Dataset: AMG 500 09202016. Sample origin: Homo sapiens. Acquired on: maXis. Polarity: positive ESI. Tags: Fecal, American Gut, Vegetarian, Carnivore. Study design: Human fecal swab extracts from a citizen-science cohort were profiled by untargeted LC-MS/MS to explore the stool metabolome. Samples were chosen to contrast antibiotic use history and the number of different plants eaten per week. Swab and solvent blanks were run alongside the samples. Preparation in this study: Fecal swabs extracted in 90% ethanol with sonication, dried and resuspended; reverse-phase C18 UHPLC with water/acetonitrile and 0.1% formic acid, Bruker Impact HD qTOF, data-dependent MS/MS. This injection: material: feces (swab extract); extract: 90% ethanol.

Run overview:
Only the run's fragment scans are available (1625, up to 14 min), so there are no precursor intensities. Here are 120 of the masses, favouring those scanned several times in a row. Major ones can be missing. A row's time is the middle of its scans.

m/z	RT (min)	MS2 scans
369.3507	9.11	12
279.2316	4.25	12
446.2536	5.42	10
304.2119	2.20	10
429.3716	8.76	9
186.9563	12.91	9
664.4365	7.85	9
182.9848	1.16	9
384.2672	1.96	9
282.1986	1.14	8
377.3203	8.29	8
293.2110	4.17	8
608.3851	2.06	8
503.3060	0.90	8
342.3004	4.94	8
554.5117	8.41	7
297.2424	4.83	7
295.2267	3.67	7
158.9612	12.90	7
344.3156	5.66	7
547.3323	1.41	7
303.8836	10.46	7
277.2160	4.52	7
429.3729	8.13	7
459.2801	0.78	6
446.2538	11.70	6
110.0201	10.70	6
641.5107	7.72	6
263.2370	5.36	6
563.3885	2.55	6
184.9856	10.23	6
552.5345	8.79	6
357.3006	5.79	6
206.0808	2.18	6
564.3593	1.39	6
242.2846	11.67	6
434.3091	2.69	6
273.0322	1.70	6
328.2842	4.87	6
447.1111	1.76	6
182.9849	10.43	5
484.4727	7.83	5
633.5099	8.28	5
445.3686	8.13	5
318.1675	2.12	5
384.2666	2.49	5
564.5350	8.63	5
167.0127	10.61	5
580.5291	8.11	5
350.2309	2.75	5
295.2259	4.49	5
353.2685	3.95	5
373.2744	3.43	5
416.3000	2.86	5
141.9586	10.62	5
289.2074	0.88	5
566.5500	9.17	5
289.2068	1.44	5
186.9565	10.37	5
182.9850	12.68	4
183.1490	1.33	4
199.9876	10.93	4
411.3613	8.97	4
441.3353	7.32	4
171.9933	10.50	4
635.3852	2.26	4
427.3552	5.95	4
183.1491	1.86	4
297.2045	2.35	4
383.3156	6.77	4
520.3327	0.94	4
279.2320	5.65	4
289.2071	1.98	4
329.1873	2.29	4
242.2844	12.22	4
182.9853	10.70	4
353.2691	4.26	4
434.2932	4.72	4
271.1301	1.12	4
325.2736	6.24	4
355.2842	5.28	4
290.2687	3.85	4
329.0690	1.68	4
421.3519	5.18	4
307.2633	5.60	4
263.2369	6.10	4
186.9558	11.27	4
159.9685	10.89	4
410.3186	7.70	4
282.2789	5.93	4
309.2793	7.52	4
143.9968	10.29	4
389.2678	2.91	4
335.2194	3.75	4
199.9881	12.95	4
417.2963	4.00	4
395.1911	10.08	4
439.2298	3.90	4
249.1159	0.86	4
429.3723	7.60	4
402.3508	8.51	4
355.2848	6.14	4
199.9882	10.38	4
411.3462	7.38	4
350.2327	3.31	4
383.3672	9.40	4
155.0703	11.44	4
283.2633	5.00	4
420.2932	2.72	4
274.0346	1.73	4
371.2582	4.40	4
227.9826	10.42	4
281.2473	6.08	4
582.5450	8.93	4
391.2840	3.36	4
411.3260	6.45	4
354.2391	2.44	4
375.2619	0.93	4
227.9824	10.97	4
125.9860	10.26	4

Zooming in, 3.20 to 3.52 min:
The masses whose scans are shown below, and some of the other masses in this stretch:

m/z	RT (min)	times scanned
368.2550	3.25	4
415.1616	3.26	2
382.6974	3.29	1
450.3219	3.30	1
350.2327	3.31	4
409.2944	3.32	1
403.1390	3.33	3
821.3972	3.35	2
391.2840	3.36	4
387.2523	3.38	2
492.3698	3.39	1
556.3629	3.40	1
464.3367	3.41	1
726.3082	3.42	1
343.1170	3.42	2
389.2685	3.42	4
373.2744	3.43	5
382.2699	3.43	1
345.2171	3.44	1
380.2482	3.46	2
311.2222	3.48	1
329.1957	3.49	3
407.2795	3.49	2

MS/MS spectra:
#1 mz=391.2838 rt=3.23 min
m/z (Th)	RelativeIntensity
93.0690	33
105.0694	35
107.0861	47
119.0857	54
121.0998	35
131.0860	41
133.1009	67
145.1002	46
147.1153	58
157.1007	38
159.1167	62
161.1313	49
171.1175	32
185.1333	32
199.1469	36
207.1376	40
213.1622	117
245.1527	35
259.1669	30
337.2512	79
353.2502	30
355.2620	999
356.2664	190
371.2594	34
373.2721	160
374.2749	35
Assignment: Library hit: cholic acid; C24H40O5; [M+H-H2O]+; CC(CCC(=O)O)C1CCC2C3C(O)CC4CC(O)CCC4(C)C3CC(O)C12C. The isomer CC(CCC(=O)O)C1CCC2(O)C3C(O)CC4CC(O)CCC4(C)C3CCC12C fits about as well. (Lipids and lipid-like molecules > Steroids and steroid derivatives).
Peak formulas, by exact mass:
  93.0690 C7H9+
  105.0694 C8H9+
  107.0861 C8H11+
  119.0857 C9H11+
  121.0998 C9H13+
  131.0860 C10H11+
  133.1009 C10H13+
  145.1002 C11H13+
  157.1007 C12H13+
  159.1167 C12H15+
  161.1313 C12H17+
  171.1175 C13H15+
  185.1333 C14H17+
  199.1469 C15H19+
  207.1376 C13H19O2+
  213.1622 C16H21+
  245.1527 C16H21O2+
  259.1669 C17H23O2+
  337.2512 C24H33O+ (loss of 3 H2O)
  355.2620 C24H35O2+ (loss of 2 H2O)
  373.2721 C24H37O3+ (loss of H2O)

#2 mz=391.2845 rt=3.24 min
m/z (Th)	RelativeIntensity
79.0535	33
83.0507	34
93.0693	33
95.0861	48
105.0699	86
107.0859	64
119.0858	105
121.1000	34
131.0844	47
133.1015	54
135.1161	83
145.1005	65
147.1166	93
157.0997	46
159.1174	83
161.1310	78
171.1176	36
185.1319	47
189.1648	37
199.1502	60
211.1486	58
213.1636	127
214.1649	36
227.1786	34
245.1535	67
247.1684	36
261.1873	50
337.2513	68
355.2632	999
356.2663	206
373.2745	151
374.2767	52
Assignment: Ion formula C24H39O4+; adduct and structure open. Confidence 1.00.
Peak formulas, by exact mass:
  95.0861 C7H11+
  105.0699 C8H9+
  107.0859 C8H11+
  119.0858 C9H11+
  131.0844 C10H11+
  133.1015 C10H13+
  135.1161 C10H15+
  145.1005 C11H13+
  147.1166 C11H15+
  157.0997 C12H13+
  159.1174 C12H15+
  161.1310 C12H17+
  185.1319 C14H17+
  211.1486 C16H19+
  213.1636 C16H21+
  245.1535 C16H21O2+
  337.2513 C24H33O+ (loss of 3 H2O)
  355.2632 C24H35O2+ (loss of 2 H2O)
  373.2745 C24H37O3+ (loss of H2O)

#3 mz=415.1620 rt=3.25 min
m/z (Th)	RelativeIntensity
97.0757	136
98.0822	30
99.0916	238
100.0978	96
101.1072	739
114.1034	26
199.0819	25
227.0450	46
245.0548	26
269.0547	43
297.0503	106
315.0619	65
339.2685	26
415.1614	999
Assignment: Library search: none. Ranked ion formulas (unconfirmed): C20H23N4O6+, score 0.12. By mass alone: 101.1072 C5H13N2+, 99.0916 C5H11N2+, 97.0757 C5H9N2+.

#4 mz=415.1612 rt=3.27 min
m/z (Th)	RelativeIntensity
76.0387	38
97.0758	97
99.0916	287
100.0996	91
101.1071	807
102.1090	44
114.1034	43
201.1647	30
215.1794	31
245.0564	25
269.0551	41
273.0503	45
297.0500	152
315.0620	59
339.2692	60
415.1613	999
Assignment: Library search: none. Ranked ion formulas (unconfirmed): C20H23N4O6+, score 0.13. By mass alone: 101.1071 C5H13N2+, 99.0916 C5H11N2+, 97.0758 C5H9N2+.

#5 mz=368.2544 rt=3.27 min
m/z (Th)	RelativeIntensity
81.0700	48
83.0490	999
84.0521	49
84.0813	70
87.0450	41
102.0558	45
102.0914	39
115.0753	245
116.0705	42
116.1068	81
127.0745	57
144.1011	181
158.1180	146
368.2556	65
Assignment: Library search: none. Ranked ion formulas (unconfirmed): C19H34N3O4+, score 0.52. Top candidate: [M+H]+ of C19H33N3O4. If C19H34N3O4+: fragments: 158.1180 C8H16NO2+, 144.1011 C7H14NO2+, 127.0745 C7H11O2+, 116.1068 C6H14NO+, 116.0705 C5H10NO2+, 115.0753 C6H11O2+, 102.0558 C4H8NO2+, 87.0450 C4H7O2+, 84.0813 C5H10N+, 83.0490 C5H7O+, 81.0700 C6H9+.

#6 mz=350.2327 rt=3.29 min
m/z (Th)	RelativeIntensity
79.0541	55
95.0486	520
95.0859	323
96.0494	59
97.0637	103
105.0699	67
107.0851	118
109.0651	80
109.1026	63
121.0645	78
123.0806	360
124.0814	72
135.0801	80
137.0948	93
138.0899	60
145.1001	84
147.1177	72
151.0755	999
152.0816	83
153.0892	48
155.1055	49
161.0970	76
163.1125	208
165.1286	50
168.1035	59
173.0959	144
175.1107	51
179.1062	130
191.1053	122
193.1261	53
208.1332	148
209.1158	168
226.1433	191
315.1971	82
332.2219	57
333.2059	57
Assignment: Ion formula C20H32NO4+; adduct and structure open. Confidence 1.00.
Peak formulas, by exact mass:
  79.0541 C6H7+
  95.0486 C6H7O+
  95.0859 C7H11+
  97.0637 C6H9O+
  105.0699 C8H9+
  107.0851 C8H11+
  109.0651 C7H9O+
  121.0645 C8H9O+
  123.0806 C8H11O+
  135.0801 C9H11O+
  137.0948 C9H13O+
  138.0899 C8H12NO+
  145.1001 C11H13+
  151.0755 C9H11O2+
  155.1055 C9H15O2+
  163.1125 C11H15O+
  173.0959 C12H13O+
  175.1107 C12H15O+
  179.1062 C11H15O2+
  191.1053 C12H15O2+
  208.1332 C12H18NO2+
  209.1158 C12H17O3+
  226.1433 C12H20NO3+
  332.2219 C20H30NO3+ (loss of H2O)
  333.2059 C20H29O4+ (loss of NH3)

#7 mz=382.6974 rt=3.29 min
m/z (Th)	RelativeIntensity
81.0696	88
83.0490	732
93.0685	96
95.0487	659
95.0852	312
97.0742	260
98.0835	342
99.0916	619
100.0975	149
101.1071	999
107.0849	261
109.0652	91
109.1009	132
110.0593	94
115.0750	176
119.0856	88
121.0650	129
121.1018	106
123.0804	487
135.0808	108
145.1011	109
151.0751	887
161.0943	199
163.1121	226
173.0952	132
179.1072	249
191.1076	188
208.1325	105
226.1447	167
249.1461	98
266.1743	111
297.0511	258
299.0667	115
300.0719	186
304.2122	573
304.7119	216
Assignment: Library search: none. No confident formula. By mass alone: 163.1121 C11H15O+, 145.1011 C11H13+, 135.0808 C9H11O+, 121.1018 C9H13+, 121.0650 C8H9O+, 119.0856 C9H11+, 109.1009 C8H13+, 109.0652 C7H9O+, 107.0849 C8H11+, 101.1071 C5H13N2+, 99.0916 C5H11N2+, 95.0852 C7H11+, 81.0696 C6H9+.

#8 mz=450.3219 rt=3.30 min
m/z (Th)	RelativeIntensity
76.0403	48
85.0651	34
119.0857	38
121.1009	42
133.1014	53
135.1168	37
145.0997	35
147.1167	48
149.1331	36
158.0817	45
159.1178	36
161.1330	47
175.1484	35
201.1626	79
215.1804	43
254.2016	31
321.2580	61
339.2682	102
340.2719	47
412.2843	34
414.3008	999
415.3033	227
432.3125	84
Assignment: Tentative: Glycoursodeoxycholic acid (C26H43NO5, [M+H]+), CC(CCC(=O)NCC(=O)O)C1CCC2C3C(O)CC4CC(O)CCC4(C)C3CCC12C, or a close isomer. Alternative with the same formula: glycodeoxycholic acid (CC(CCC(=O)NCC(=O)O)C1CCC2C3CCC4CC(O)CCC4(C)C3CC(O)C12C).
Peak formulas, by exact mass:
  85.0651 C5H9O+
  119.0857 C9H11+
  121.1009 C9H13+
  133.1014 C10H13+
  135.1168 C10H15+
  145.0997 C11H13+
  147.1167 C11H15+
  149.1331 C11H17+
  158.0817 C7H12NO3+
  161.1330 C12H17+
  175.1484 C13H19+
  201.1626 C15H21+
  215.1804 C16H23+
  321.2580 C24H33+
  339.2682 C24H35O+
  414.3008 C26H40NO3+ (loss of 2 H2O)
  432.3125 C26H42NO4+ (loss of H2O)

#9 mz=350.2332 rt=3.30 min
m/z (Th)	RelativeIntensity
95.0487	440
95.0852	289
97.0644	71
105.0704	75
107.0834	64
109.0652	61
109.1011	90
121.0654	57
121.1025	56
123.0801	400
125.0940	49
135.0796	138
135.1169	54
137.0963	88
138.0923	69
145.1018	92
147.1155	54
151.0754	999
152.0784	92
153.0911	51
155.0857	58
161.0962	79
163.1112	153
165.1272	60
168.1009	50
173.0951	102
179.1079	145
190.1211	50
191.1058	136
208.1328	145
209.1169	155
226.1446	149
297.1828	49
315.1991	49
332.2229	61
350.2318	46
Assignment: Ion formula C20H32NO4+; adduct and structure open. Confidence 1.00.
Peak formulas, by exact mass:
  95.0487 C6H7O+
  95.0852 C7H11+
  97.0644 C6H9O+
  105.0704 C8H9+
  109.0652 C7H9O+
  109.1011 C8H13+
  121.0654 C8H9O+
  123.0801 C8H11O+
  135.0796 C9H11O+
  135.1169 C10H15+
  137.0963 C9H13O+
  145.1018 C11H13+
  147.1155 C11H15+
  151.0754 C9H11O2+
  153.0911 C9H13O2+
  155.0857 C12H11+
  161.0962 C11H13O+
  163.1112 C11H15O+
  165.1272 C11H17O+
  168.1009 C9H14NO2+
  173.0951 C12H13O+
  190.1211 C12H16NO+
  191.1058 C12H15O2+
  208.1328 C12H18NO2+
  209.1169 C12H17O3+
  226.1446 C12H20NO3+
  297.1828 C20H25O2+ (loss of 2 H2O + NH3)
  332.2229 C20H30NO3+ (loss of H2O)
  350.2318 precursor

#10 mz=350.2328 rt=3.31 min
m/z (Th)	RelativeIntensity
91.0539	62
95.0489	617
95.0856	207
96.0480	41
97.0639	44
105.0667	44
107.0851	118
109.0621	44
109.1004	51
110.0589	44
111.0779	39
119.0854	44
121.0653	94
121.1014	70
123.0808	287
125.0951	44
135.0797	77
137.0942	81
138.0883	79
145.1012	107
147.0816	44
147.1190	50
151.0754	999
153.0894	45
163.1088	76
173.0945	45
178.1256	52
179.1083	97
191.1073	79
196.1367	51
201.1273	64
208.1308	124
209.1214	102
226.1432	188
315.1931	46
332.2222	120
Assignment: Ion formula C20H32NO4+; adduct and structure open. Confidence 1.00.
Peak formulas, by exact mass:
  91.0539 C7H7+
  95.0489 C6H7O+
  95.0856 C7H11+
  97.0639 C6H9O+
  107.0851 C8H11+
  109.1004 C8H13+
  110.0589 C6H8NO+
  119.0854 C9H11+
  121.0653 C8H9O+
  121.1014 C9H13+
  123.0808 C8H11O+
  125.0951 C8H13O+
  135.0797 C9H11O+
  145.1012 C11H13+
  151.0754 C9H11O2+
  173.0945 C12H13O+
  191.1073 C12H15O2+
  201.1273 C14H17O+
  226.1432 C12H20NO3+
  315.1931 C20H27O3+ (loss of H2O + NH3)
  332.2222 C20H30NO3+ (loss of H2O)

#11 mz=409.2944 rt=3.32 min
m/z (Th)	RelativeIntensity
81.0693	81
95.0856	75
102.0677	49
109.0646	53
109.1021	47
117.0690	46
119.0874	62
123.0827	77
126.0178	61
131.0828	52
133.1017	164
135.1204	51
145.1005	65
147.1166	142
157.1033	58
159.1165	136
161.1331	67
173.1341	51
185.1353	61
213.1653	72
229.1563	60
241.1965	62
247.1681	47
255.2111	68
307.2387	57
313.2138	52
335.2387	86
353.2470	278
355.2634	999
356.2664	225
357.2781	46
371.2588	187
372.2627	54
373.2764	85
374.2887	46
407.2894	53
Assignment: Elutes with scan 1, and the two masses fit one molecule, C24H40O5, as [M+H-H2O]+ there and [M+H]+ here. cholic acid, CC(CCC(=O)O)C1CCC2C3C(O)CC4CC(O)CCC4(C)C3CC(O)C12C or a close isomer (C24H40O5, [M+H]+). Confidence 0.93.
Structure candidates for C24H40O5 [M+H]+, most likely first:
  cholic acid, CC(CCC(=O)O)C1CCC2C3C(O)CC4CC(O)CCC4(C)C3CC(O)C12C, p=0.25
  avicholic acid, CC(CCC(=O)O)C1C(O)CC2C3C(O)CC4CC(O)CCC4(C)C3CCC21C, p=0.07
  1,3,12-Trihydroxycholan-24-oic acid, CC(CCC(=O)O)C1CCC2C3CCC4CC(O)CC(O)C4(C)C3CC(O)C12C, p=0.07
  Muricholic acid, CC(CCC(=O)O)C1CCC2C3C(O)C(O)C4CC(O)CCC4(C)C3CCC12C, p=0.07
  Cygnocholic acid, CC(CCC(=O)O)C1CC(O)C2C3C(O)CC4CC(O)CCC4(C)C3CCC12C, p=0.07
  something else, p=0.47
Peak formulas, by exact mass:
  81.0693 C6H9+
  95.0856 C7H11+
  109.0646 C7H9O+
  117.0690 C9H9+
  133.1017 C10H13+
  145.1005 C11H13+
  147.1166 C11H15+
  159.1165 C12H15+
  161.1331 C12H17+
  247.1681 C16H23O2+
  313.2138 C21H29O2+
  355.2634 C24H35O2+ (loss of 3 H2O)

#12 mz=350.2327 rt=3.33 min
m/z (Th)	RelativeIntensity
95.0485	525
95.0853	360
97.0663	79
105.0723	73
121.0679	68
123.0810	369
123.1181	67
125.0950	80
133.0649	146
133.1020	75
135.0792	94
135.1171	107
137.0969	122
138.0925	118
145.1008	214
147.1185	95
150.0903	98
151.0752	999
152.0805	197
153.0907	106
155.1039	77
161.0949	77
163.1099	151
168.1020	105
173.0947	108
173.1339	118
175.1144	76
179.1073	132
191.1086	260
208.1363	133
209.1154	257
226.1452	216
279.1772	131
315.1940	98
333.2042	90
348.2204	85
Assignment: Ion formula C20H32NO4+; adduct and structure open. Confidence 1.00.
Peak formulas, by exact mass:
  95.0485 C6H7O+
  95.0853 C7H11+
  123.0810 C8H11O+
  125.0950 C8H13O+
  133.0649 C9H9O+
  133.1020 C10H13+
  135.0792 C9H11O+
  135.1171 C10H15+
  137.0969 C9H13O+
  145.1008 C11H13+
  150.0903 C9H12NO+
  151.0752 C9H11O2+
  153.0907 C9H13O2+
  161.0949 C11H13O+
  168.1020 C9H14NO2+
  173.0947 C12H13O+
  179.1073 C11H15O2+
  209.1154 C12H17O3+
  315.1940 C20H27O3+ (loss of H2O + NH3)
  333.2042 C20H29O4+ (loss of NH3)

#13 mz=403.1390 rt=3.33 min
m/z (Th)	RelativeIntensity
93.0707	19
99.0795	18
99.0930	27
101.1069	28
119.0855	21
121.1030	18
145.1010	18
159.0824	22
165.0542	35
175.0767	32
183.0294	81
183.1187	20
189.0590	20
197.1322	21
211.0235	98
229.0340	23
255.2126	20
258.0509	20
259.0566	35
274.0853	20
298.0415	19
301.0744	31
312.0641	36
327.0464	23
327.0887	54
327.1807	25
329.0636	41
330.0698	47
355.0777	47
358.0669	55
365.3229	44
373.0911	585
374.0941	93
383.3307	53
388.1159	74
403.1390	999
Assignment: Tentatively Nobiletin, COc1ccc(-c2cc(=O)c3c(OC)c(OC)c(OC)c(OC)c3o2)cc1OC (C21H22O8, [M+H]+). Confidence 0.56. Likely class: Flavonoids.
Structure candidates for C21H22O8 [M+H]+, most likely first:
  Nobiletin, COc1ccc(-c2cc(=O)c3c(OC)c(OC)c(OC)c(OC)c3o2)cc1OC, p=0.56
  COc1ccc(OC)c(-c2cc(=O)c3c(OC)c(OC)c(OC)c(OC)c3o2)c1, p=0.12
  2-(2,6-dimethoxyphenyl)-5,6,7,8-tetramethoxychromen-4-one, COc1cccc(OC)c1-c1cc(=O)c2c(OC)c(OC)c(OC)c(OC)c2o1, p=0.05
  2-(2,4-dimethoxyphenyl)-5,6,7,8-tetramethoxychromen-4-one, COc1ccc(-c2cc(=O)c3c(OC)c(OC)c(OC)c(OC)c3o2)c(OC)c1, p=0.03
  something else, p=0.24
Peak formulas, by exact mass:
  165.0542 C9H9O3+
  183.0294 C8H7O5+
  211.0235 C9H7O6+
  329.0636 C17H13O7+ (loss of C4H10O)
  373.0911 C19H17O8+ (loss of C2H6)
  388.1159 C20H20O8+•
  403.1390 precursor

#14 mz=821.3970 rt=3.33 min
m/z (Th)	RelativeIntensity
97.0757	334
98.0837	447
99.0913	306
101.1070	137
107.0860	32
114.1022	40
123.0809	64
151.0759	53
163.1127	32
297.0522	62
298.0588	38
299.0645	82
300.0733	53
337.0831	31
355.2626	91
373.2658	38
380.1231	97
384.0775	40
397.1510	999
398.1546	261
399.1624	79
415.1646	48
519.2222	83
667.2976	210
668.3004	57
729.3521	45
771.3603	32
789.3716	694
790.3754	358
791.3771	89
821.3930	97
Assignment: Tentatively COC1C=COC2(C)Oc3c(C)c(O)c4c(c3C2=O)C(=O)C(C=NN2CCN(C)CC2)=C(NC(=O)C(C)=CC=CC(C)C(O)C(C)C(O)C(C)C(OC(C)=O)C1C)C4=O (C43H56N4O12, [M+H]+). Confidence 0.58.
Structure candidates for C43H56N4O12 [M+H]+, most likely first:
  COC1C=COC2(C)Oc3c(C)c(O)c4c(c3C2=O)C(=O)C(C=NN2CCN(C)CC2)=C(NC(=O)C(C)=CC=CC(C)C(O)C(C)C(O)C(C)C(OC(C)=O)C1C)C4=O, p=0.58
  COC1C=COC2(C)OC3C#CC(=O)c4c(O)c(c(C=NN5CCN(C)CC5)c(O)c4C3=C2O)NC(=O)C(C)=CC=CC(C)C(O)C(C)C(O)C(C)C(OC(C)=O)C1C, p=0.04
  COC1C=COC2(C)Oc3c(C)c(O)c4c(O)c(c(C=NN=CN5CCCC5)c(O)c4c3C2=O)NC(=O)C(C)=CC=CC(C)C(O)C(C)C(O)C(C)C(OC(C)=O)C1C, p=0.03
  something else, p=0.35
Peak formulas, by exact mass:
  97.0757 C5H9N2+
  99.0913 C5H11N2+
  101.1070 C5H13N2+
  123.0809 C8H11O+
  151.0759 C9H11O2+
  299.0645 C15H11N2O5+
  355.2626 C24H35O2+
  380.1231 C20H18N3O5+
  667.2976 C34H43N4O10+
  729.3521 C40H49N4O9+ (loss of C3H8O3)
  789.3716 C42H53N4O11+ (loss of CH4O)
  790.3754 C42H54N4O11+•
  821.3930 precursor

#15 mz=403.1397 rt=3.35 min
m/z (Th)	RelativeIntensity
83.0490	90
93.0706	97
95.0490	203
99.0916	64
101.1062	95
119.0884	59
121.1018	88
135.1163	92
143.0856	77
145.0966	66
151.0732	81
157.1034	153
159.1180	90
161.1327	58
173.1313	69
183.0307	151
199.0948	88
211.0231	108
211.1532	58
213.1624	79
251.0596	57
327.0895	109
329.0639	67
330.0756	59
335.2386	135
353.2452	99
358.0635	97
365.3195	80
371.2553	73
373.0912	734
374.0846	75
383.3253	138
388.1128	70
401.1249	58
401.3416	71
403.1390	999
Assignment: Tentatively Nobiletin, COc1ccc(-c2cc(=O)c3c(OC)c(OC)c(OC)c(OC)c3o2)cc1OC or a related isomer (C21H22O8, [M+H]+). Confidence 0.56. Likely class: Flavonoids.
Structure candidates for C21H22O8 [M+H]+, most likely first:
  Nobiletin, COc1ccc(-c2cc(=O)c3c(OC)c(OC)c(OC)c(OC)c3o2)cc1OC, p=0.29
  COc1ccc(OC)c(-c2cc(=O)c3c(OC)c(OC)c(OC)c(OC)c3o2)c1, p=0.14
  something else, p=0.57
Peak formulas, by exact mass:
  83.0490 C5H7O+
  93.0706 C7H9+
  95.0490 C6H7O+
  121.1018 C9H13+
  135.1163 C10H15+
  143.0856 C11H11+
  161.1327 C12H17+
  173.1313 C13H17+
  199.0948 C10H15O4+
  211.0231 C9H7O6+
  329.0639 C17H13O7+ (loss of C4H10O)
  373.0912 C19H17O8+ (loss of C2H6)
  403.1390 precursor

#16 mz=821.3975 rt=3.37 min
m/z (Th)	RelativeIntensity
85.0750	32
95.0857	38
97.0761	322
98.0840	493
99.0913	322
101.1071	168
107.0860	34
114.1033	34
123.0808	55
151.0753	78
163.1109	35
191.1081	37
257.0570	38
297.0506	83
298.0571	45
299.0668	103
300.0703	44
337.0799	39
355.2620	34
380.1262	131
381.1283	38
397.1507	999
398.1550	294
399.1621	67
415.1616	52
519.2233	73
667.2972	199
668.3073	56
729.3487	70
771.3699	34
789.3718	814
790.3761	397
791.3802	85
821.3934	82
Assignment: Tentatively COC1C=COC2(C)Oc3c(C)c(O)c4c(c3C2=O)C(=O)C(C=NN2CCN(C)CC2)=C(NC(=O)C(C)=CC=CC(C)C(O)C(C)C(O)C(C)C(OC(C)=O)C1C)C4=O (C43H56N4O12, [M+H]+). Confidence 0.58. Likely class: Naphthofurans.
Structure candidates for C43H56N4O12 [M+H]+, most likely first:
  COC1C=COC2(C)Oc3c(C)c(O)c4c(c3C2=O)C(=O)C(C=NN2CCN(C)CC2)=C(NC(=O)C(C)=CC=CC(C)C(O)C(C)C(O)C(C)C(OC(C)=O)C1C)C4=O, p=0.58
  COC1C=COC2(C)OC3C#CC(=O)c4c(O)c(c(C=NN5CCN(C)CC5)c(O)c4C3=C2O)NC(=O)C(C)=CC=CC(C)C(O)C(C)C(O)C(C)C(OC(C)=O)C1C, p=0.04
  COC1C=COC2(C)Oc3c(C)c(O)c4c(O)c(c(C=NN=CN5CCCC5)c(O)c4c3C2=O)NC(=O)C(C)=CC=CC(C)C(O)C(C)C(O)C(C)C(OC(C)=O)C1C, p=0.03
  something else, p=0.35
Peak formulas, by exact mass:
  97.0761 C5H9N2+
  99.0913 C5H11N2+
  101.1071 C5H13N2+
  123.0808 C8H11O+
  151.0753 C9H11O2+
  299.0668 C15H11N2O5+
  380.1262 C25H18NO3+
  667.2972 C34H43N4O10+
  668.3073 C36H46NO11+
  729.3487 C40H49N4O9+ (loss of C3H8O3)
  789.3718 C42H53N4O11+ (loss of CH4O)
  821.3934 precursor

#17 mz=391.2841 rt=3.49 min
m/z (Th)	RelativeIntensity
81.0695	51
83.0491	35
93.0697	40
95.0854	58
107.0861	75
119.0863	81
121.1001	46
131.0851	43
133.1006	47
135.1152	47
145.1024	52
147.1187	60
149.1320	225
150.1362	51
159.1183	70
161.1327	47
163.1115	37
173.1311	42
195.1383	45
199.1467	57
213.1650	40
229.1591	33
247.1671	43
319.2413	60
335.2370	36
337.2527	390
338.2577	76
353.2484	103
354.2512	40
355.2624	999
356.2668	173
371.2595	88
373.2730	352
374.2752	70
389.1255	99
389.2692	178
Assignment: Ion formula C24H39O4+; adduct and structure open. Confidence 1.00. Likely class: Steroids and steroid derivatives.
Peak formulas, by exact mass:
  81.0695 C6H9+
  93.0697 C7H9+
  95.0854 C7H11+
  107.0861 C8H11+
  119.0863 C9H11+
  121.1001 C9H13+
  131.0851 C10H11+
  133.1006 C10H13+
  149.1320 C11H17+
  161.1327 C12H17+
  173.1311 C13H17+
  195.1383 C12H19O2+
  199.1467 C15H19+
  247.1671 C16H23O2+
  319.2413 C24H31+
  337.2527 C24H33O+ (loss of 3 H2O)
  355.2624 C24H35O2+ (loss of 2 H2O)
  373.2730 C24H37O3+ (loss of H2O)

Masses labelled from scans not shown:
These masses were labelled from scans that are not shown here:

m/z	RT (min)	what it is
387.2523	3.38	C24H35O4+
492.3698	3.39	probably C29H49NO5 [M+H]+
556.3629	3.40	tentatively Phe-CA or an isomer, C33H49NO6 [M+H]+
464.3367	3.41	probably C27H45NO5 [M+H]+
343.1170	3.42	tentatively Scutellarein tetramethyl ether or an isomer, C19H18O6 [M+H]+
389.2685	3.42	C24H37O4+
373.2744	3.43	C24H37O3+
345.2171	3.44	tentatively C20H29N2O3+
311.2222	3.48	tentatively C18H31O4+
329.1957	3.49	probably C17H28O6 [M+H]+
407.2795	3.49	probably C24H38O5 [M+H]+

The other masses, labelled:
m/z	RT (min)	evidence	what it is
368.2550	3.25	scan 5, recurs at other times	unknown (perhaps background, or a peak's tail)
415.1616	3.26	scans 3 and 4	unknown
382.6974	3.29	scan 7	unknown
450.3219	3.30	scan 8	tentatively Glycoursodeoxycholic acid or an isomer, C26H43NO5 [M+H]+
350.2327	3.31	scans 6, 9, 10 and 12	C20H32NO4+
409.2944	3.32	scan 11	cholic acid or an isomer, C24H40O5 [M+H]+
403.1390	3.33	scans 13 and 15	tentatively Nobiletin, C21H22O8 [M+H]+
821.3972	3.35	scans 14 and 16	tentatively COC1C=COC2(C)Oc3c(C)c(O)c4c(c3C2=O)C(=O)C(C=NN2CCN(C)CC2)=C(NC(=O)C(C)=CC=CC(C)C(O)C(C)C(O)C(C)C(OC(C)=O)C1C)C4=O, C43H56N4O12 [M+H]+
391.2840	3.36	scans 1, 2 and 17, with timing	probably [M+H-H2O]+ of the molecule that gives 409.2944 (cholic acid or an isomer)
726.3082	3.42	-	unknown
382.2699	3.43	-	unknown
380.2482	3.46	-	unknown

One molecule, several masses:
- At 3.32 min, 2 masses probably come from one molecule, cholic acid or an isomer (C24H40O5): 409.2944 [M+H]+ and 391.2840 [M+H-H2O]+.